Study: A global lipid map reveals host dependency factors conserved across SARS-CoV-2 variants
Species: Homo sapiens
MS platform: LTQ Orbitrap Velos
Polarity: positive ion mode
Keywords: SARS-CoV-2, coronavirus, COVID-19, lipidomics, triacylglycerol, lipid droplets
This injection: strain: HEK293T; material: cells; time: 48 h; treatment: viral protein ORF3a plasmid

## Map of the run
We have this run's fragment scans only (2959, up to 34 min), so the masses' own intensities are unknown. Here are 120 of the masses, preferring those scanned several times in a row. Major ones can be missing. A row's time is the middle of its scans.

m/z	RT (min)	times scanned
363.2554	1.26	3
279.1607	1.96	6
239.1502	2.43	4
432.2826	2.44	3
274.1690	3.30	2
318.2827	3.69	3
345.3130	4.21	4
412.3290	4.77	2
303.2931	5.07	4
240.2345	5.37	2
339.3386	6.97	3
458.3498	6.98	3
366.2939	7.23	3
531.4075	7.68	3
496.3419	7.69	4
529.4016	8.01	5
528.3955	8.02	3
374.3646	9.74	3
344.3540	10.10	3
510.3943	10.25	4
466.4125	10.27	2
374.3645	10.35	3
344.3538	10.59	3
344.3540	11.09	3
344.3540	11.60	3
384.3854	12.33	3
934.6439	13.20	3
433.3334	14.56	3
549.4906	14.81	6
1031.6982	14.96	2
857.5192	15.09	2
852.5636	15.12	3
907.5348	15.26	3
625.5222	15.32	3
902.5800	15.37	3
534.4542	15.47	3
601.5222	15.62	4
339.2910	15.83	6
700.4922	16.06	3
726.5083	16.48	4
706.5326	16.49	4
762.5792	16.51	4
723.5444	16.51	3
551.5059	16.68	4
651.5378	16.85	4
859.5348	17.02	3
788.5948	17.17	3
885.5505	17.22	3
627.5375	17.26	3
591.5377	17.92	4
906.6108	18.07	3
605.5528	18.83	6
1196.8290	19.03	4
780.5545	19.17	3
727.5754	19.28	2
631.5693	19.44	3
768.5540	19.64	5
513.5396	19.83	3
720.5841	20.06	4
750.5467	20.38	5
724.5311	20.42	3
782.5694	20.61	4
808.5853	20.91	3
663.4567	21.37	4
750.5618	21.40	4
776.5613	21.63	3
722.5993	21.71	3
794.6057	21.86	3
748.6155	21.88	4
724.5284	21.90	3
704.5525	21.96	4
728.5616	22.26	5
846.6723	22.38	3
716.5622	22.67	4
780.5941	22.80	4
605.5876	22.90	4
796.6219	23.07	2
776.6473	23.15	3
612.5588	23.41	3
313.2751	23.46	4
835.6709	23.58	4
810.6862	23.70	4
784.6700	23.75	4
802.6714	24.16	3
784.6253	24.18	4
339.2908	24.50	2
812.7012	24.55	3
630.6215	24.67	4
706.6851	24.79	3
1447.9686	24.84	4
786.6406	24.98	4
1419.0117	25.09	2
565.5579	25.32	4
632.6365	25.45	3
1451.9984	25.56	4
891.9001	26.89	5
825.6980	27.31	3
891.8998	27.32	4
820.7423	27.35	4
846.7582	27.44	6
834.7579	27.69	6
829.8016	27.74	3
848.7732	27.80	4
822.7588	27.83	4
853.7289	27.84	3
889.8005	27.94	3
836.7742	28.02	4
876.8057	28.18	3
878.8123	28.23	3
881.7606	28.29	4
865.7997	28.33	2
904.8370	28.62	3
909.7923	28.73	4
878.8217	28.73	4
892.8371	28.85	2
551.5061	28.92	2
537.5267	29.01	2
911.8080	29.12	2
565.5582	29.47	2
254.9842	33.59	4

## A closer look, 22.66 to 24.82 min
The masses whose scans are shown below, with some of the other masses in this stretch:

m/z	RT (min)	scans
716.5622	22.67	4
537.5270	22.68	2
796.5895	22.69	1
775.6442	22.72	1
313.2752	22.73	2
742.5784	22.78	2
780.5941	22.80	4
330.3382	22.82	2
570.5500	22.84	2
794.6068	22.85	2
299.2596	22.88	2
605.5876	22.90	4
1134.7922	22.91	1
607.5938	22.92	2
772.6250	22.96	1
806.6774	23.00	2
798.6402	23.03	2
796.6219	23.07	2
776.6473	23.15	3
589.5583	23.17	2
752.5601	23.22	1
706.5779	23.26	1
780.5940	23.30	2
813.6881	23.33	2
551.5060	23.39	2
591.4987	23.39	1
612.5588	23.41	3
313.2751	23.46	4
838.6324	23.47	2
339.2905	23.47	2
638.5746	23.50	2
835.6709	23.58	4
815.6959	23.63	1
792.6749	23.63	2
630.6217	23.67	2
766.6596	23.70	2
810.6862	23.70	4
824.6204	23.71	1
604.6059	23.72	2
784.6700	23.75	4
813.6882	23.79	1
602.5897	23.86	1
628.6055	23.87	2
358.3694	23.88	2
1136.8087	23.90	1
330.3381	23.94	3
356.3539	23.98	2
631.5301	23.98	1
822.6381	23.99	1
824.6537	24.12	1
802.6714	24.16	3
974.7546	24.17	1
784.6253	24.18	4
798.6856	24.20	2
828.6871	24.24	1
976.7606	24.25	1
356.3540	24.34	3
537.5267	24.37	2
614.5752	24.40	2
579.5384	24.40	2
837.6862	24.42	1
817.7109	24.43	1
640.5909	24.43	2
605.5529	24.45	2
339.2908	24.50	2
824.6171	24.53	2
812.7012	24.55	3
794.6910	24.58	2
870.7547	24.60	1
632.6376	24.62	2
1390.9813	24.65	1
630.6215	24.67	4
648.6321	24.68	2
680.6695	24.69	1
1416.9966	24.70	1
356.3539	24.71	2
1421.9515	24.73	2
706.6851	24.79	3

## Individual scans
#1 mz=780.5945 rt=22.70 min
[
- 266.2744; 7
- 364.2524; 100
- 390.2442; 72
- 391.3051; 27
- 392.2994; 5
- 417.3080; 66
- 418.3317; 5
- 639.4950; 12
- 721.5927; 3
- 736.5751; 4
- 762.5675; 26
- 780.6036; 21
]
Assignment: Best ion formula, uncertain: C45H83NO7P+.

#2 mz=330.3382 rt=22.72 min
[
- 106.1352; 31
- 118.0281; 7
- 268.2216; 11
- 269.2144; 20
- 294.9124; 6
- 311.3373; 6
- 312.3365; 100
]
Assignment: Best ion formula, uncertain: C20H44NO2+. Much of the strong signal is not assigned to this ion.

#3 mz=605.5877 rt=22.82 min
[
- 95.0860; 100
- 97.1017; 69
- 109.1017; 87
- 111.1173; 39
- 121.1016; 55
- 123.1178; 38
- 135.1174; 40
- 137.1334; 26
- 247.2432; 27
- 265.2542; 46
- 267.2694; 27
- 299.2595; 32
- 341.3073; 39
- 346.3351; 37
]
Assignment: Reads as inorganic or metal-containing ion. This scan alone may not settle the call.

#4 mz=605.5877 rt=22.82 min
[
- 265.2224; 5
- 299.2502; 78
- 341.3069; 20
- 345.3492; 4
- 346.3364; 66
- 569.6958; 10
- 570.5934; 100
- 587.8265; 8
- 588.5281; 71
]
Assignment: Reads as inorganic or metal-containing ion. This scan alone may not settle the call.

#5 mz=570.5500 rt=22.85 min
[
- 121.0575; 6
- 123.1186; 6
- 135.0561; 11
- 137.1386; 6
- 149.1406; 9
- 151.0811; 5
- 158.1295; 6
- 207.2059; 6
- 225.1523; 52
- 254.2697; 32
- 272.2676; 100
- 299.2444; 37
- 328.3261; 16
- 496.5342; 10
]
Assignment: Best ion formula, uncertain: C35H72NO4+. This scan alone may not settle the call. Much of the strong signal is not assigned to this ion.

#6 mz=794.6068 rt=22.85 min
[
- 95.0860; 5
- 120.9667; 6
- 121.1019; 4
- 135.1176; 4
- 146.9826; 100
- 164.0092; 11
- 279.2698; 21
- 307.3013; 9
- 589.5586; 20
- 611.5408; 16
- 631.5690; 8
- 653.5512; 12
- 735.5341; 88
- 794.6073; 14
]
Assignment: Tentatively the lipid PC O-36:2 (C44H86NO7P, [M+Na]+).
Peak assignments: 95.0860: C7H11+; 121.1019: C9H13+; 135.1176: C10H15+; 146.9826: C2H5NaO4P+; 164.0092: C2H8NNaO4P+; 279.2698: C19H35O+; 307.3013: C21H39O+; 589.5586: C39H73O3+; 735.5341: C41H77NaO7P+ loss of C3H9N; 794.6073: C44H86NNaO7P+ precursor

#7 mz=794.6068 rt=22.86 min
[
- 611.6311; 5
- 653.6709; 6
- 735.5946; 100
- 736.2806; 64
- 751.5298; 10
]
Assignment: Tentatively the lipid PC O-36:2 (C44H86NO7P, [M+Na]+). This scan alone may not settle the call.

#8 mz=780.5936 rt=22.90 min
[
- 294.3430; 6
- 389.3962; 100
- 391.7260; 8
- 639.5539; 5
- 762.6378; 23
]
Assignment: Best ion formula, uncertain: C45H83NO7P+. Much of the strong signal is not assigned to this ion.

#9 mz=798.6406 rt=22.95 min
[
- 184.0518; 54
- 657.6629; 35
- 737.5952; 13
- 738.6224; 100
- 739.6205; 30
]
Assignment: Likely the lipid PC O-38:3 (C46H88NO7P, [M+H]+). This scan alone may not settle the call.
Peak assignments: 184.0518: C12H8O2+•; 738.6224: C44H85NO5P+ loss of C2H4O2

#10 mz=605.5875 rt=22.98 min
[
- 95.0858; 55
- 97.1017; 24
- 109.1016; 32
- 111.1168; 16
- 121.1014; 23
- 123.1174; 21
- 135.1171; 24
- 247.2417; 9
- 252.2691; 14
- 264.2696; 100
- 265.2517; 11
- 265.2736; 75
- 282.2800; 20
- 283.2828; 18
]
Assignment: Fragments with one fitting formula: 135.1171 C10H15+, 123.1174 C9H15+, 121.1014 C9H13+, 111.1168 C8H15+, 109.1016 C8H13+, 97.1017 C7H13+, 95.0858 C7H11+. Formula: undetermined. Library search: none.

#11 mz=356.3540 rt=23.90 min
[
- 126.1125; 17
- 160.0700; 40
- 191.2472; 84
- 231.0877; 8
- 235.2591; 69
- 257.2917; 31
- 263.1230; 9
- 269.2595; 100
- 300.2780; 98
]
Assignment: Ion formula C22H46NO2+; adduct and structure open. Much of the strong signal is not assigned to this ion.

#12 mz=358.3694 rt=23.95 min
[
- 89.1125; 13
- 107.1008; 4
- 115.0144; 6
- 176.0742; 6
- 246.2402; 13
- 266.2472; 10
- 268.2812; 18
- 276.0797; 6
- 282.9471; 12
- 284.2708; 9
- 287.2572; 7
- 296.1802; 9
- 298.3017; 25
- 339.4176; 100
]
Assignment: Best ion formula, uncertain: C22H48NO2+. This scan alone may not settle the call.

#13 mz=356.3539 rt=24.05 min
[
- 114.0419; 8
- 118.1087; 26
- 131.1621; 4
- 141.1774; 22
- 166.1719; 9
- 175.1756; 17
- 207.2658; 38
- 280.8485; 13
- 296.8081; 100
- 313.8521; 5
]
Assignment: Ion formula C22H46NO2+; adduct and structure open. Much of the strong signal is not assigned to this ion.

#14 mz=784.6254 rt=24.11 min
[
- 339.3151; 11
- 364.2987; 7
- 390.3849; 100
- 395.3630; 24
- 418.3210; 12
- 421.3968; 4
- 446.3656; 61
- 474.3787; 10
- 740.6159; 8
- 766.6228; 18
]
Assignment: Best ion formula, uncertain: C45H87NO7P+.

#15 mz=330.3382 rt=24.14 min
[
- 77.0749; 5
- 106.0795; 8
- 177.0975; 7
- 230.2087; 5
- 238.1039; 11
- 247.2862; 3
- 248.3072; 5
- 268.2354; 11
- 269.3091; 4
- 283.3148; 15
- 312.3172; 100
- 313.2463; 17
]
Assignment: Best ion formula, uncertain: C20H44NO2+. Much of the strong signal is not assigned to this ion.

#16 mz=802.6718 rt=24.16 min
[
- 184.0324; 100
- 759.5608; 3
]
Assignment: Ion C46H93NO7P+, likely [M+H]+ of C46H92NO7P; structure open. This scan alone may not settle the call.

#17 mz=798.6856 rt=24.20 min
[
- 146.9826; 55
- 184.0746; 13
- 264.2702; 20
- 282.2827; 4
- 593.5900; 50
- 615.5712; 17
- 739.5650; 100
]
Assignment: Best ion formula, uncertain: C47H92NO8+. This scan alone may not settle the call.

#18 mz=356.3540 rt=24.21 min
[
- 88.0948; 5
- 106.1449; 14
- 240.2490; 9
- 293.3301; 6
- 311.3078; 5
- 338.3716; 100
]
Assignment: Ion formula C22H46NO2+; adduct and structure open. Much of the strong signal is not assigned to this ion.

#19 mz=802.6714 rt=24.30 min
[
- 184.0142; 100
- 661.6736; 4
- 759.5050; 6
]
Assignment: Best ion formula, uncertain: C46H93NO7P+. This scan alone may not settle the call.

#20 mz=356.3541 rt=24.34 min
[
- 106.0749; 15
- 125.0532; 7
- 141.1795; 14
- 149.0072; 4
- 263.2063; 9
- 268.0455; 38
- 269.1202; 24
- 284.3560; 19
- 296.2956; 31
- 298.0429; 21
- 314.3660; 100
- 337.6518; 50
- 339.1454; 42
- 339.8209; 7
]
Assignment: Ion formula C22H46NO2+; adduct and structure open. Much of the strong signal is not assigned to this ion.

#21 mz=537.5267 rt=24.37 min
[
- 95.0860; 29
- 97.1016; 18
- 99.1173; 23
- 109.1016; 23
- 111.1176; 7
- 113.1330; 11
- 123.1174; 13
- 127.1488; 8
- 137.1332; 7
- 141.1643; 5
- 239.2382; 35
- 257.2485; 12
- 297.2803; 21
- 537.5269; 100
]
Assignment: Tentative formulas, best first: C35H69O3+, score 0.89. Top candidate: [M+H]+ of C35H68O3. Under C35H69O3+: peaks explained: 297.2803 C19H37O2+, 257.2485 C16H33O2+, 239.2382 C16H31O+, 141.1643 C10H21+, 137.1332 C10H17+, 127.1488 C9H19+, 123.1174 C9H15+, 113.1330 C8H17+, 111.1176 C8H15+, 109.1016 C8H13+, 99.1173 C7H15+, 97.1016 C7H13+, 95.0860 C7H11+. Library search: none.

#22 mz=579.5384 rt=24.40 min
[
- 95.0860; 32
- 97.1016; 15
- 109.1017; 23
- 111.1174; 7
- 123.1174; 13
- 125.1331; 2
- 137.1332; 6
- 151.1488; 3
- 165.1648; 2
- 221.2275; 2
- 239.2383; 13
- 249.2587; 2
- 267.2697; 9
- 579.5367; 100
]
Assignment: Best ion formula, uncertain: C37H71O4+.
Peak assignments: 95.0860: C7H11+; 97.1016: C7H13+; 109.1017: C8H13+; 111.1174: C8H15+; 123.1174: C9H15+; 125.1331: C9H17+; 137.1332: C10H17+; 151.1488: C11H19+; 165.1648: C12H21+; 221.2275: C16H29+; 239.2383: C16H31O+; 249.2587: C18H33+; 267.2697: C18H35O+; 579.5367: C37H71O4+ precursor

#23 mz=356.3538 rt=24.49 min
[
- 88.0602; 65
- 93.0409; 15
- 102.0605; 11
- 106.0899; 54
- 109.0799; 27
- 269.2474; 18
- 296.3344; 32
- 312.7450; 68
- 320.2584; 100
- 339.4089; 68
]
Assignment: Best ion formula, uncertain: C22H46NO2+. Much of the strong signal is not assigned to this ion.

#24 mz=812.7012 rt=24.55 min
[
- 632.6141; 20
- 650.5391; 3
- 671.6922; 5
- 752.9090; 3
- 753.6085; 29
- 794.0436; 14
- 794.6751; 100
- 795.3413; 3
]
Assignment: Best ion formula, uncertain: C48H94NO8+. This scan alone may not settle the call. Much of the strong signal is not assigned to this ion.

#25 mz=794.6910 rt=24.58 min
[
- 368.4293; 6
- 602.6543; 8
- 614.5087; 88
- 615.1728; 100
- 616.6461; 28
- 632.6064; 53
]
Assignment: Ion formula C48H92NO7+; adduct and structure open. This scan alone may not settle the call.

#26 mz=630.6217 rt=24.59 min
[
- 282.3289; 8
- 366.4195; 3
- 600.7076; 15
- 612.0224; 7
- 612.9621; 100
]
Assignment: Reads as inorganic or metal-containing ion. This scan alone may not settle the call.

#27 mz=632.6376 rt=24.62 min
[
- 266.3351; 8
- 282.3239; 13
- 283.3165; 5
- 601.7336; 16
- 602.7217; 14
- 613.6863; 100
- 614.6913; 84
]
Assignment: Best ion formula, uncertain: C42H82NO2+. This scan alone may not settle the call. Much of the strong signal is not assigned to this ion.

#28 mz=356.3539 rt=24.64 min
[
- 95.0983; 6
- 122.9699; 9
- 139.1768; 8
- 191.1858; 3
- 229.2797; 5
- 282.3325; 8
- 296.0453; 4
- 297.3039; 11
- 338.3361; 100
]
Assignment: Best ion formula, uncertain: C22H46NO2+. Much of the strong signal is not assigned to this ion.

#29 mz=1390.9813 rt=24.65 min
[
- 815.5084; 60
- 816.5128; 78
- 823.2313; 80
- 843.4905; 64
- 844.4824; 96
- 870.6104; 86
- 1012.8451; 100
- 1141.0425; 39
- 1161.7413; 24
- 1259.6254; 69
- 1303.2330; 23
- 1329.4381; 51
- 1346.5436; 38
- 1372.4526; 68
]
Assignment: Best ion formula, uncertain: C75H142NO17P2+.

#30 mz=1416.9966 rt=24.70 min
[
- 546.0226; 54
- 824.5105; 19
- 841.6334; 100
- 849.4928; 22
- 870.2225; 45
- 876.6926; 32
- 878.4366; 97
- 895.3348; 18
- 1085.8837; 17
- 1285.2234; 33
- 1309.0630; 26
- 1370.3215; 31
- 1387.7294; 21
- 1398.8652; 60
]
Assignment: Best ion formula, uncertain: C77H144NO17P2+. This scan alone may not settle the call. Much of the strong signal is not assigned to this ion.

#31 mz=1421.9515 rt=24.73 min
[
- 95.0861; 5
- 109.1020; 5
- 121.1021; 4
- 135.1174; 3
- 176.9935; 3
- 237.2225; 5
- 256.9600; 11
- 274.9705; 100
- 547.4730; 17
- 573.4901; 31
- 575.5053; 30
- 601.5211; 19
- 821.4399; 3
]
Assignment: Tentatively the lipid CL 68:5 (C77H140O17P2, [M+Na]+). This ion alone may not settle the call.
Peak assignments: 95.0861: C7H11+; 109.1020: C8H13+; 237.2225: C16H29O+; 256.9600: C3H8NaO8P2+; 274.9705: C3H10NaO9P2+

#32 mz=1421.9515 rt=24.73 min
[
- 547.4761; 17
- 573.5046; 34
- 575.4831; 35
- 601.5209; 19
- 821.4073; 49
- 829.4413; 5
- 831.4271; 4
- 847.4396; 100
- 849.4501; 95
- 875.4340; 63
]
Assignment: Best ion formula, uncertain: C77H140NaO17P2+. This ion alone may not settle the call. Much of the strong signal is not assigned to this ion.

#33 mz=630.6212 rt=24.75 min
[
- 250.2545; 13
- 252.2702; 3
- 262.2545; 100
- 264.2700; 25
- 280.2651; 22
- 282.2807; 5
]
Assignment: Tentatively the lipid Cer 42:2;O2 (C42H81NO3, [M+H-H2O]+).
Peak assignments: 250.2545: C17H32N+; 262.2545: C18H32N+; 264.2700: C18H34N+; 280.2651: C18H34NO+; 282.2807: C18H36NO+

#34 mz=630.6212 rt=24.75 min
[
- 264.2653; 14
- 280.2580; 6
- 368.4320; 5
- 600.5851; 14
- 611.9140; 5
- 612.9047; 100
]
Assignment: Ion formula C42H80NO2+; adduct and structure open. This scan alone may not settle the call. Much of the strong signal is not assigned to this ion.

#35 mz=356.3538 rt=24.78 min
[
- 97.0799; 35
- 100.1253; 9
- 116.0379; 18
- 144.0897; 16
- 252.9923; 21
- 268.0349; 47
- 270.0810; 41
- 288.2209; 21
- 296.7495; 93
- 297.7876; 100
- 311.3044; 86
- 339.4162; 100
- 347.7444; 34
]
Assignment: Ion formula C22H46NO2+; adduct and structure open. Much of the strong signal is not assigned to this ion.

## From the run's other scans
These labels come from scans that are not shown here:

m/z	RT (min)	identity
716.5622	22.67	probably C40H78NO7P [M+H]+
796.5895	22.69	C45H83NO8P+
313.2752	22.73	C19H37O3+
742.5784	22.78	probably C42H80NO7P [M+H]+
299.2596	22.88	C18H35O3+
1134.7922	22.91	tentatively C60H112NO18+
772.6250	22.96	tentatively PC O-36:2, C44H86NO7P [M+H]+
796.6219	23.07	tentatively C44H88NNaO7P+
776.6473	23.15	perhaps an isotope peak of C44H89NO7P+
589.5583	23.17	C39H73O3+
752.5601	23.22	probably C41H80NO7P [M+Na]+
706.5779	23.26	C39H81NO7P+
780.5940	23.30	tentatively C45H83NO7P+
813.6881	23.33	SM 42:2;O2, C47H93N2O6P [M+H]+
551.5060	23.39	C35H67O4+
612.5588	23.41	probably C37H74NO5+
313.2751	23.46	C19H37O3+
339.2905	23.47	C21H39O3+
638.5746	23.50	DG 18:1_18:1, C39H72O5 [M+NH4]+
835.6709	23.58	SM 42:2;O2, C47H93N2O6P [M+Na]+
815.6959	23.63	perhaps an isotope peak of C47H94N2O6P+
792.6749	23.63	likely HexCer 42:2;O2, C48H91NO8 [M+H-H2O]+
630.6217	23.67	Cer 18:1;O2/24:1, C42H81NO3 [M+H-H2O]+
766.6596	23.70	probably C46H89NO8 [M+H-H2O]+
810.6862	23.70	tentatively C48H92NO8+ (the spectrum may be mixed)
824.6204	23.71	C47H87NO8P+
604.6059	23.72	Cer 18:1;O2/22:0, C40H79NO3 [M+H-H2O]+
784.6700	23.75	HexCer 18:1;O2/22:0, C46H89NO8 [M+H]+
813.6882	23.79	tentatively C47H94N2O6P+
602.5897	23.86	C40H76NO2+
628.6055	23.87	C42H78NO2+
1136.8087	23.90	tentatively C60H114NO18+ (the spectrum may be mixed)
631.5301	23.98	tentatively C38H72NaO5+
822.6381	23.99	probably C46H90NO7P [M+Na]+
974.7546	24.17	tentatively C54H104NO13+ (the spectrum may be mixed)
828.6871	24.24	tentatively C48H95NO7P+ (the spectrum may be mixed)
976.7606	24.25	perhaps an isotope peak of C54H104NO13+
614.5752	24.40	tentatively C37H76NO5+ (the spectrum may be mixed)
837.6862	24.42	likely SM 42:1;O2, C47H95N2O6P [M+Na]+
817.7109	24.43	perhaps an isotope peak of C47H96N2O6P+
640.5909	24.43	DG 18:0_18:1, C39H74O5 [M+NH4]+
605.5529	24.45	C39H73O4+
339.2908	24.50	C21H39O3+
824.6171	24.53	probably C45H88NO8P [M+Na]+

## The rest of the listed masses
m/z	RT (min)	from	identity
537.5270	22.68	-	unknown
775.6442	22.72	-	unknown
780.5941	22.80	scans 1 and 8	tentatively C45H83NO7P+
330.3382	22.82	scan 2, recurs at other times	tentatively C20H44NO2+ (the spectrum may be mixed) (perhaps background, or a peak's tail)
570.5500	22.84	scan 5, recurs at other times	tentatively C35H72NO4+ (the spectrum may be mixed) (perhaps background, or a peak's tail)
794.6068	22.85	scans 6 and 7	tentatively PC O-36:2, C44H86NO7P [M+Na]+
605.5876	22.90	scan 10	unknown
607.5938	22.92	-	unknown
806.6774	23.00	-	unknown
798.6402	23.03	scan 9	likely PC O-38:3, C46H88NO7P [M+H]+
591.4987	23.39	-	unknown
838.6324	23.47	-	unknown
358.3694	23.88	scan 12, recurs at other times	tentatively C22H48NO2+ (perhaps background, or a peak's tail)
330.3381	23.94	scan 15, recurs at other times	tentatively C20H44NO2+ (the spectrum may be mixed) (perhaps background, or a peak's tail)
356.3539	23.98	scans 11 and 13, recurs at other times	probably C22H46NO2+ (the spectrum may be mixed) (perhaps background, or a peak's tail)
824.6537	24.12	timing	probably [M+Na]+ of the molecule that gives 802.6714 (C46H92NO7P)
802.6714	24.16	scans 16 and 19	probably C46H92NO7P [M+H]+
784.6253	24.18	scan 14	tentatively C45H87NO7P+
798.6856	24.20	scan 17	tentatively C47H92NO8+
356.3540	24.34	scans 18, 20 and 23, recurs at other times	probably C22H46NO2+ (the spectrum may be mixed) (perhaps background, or a peak's tail)
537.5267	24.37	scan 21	unknown
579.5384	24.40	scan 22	tentatively C37H71O4+
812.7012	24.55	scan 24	tentatively C48H94NO8+ (the spectrum may be mixed)
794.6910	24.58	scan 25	probably C48H92NO7+
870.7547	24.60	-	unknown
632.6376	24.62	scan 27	tentatively C42H82NO2+ (the spectrum may be mixed)
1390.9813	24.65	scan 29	tentatively C75H142NO17P2+
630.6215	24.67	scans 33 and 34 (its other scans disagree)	tentatively Cer 42:2;O2, C42H81NO3 [M+H-H2O]+
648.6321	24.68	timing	probably [M+H]+ of the molecule that gives 630.6215 (tentatively Cer 42:2;O2)
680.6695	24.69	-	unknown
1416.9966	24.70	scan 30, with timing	probably [M+NH4]+ of the molecule that gives 1421.9515 (tentatively CL 68:5)
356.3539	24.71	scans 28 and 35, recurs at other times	tentatively C22H46NO2+ (the spectrum may be mixed) (perhaps background, or a peak's tail)
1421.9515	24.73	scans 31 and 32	tentatively CL 68:5, C77H140O17P2 [M+Na]+
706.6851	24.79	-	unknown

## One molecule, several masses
- At 24.16 min, 2 masses probably come from one molecule, C46H92NO7P: 802.6714 [M+H]+ and 824.6537 [M+Na]+.
- At 24.67 min, 2 masses probably come from one molecule, tentatively Cer 42:2;O2 (C42H81NO3): 630.6215 [M+H-H2O]+ and 648.6321 [M+H]+.
- At 24.73 min, 2 masses probably come from one molecule, tentatively CL 68:5 (C77H140O17P2): 1421.9515 [M+Na]+ and 1416.9966 [M+NH4]+.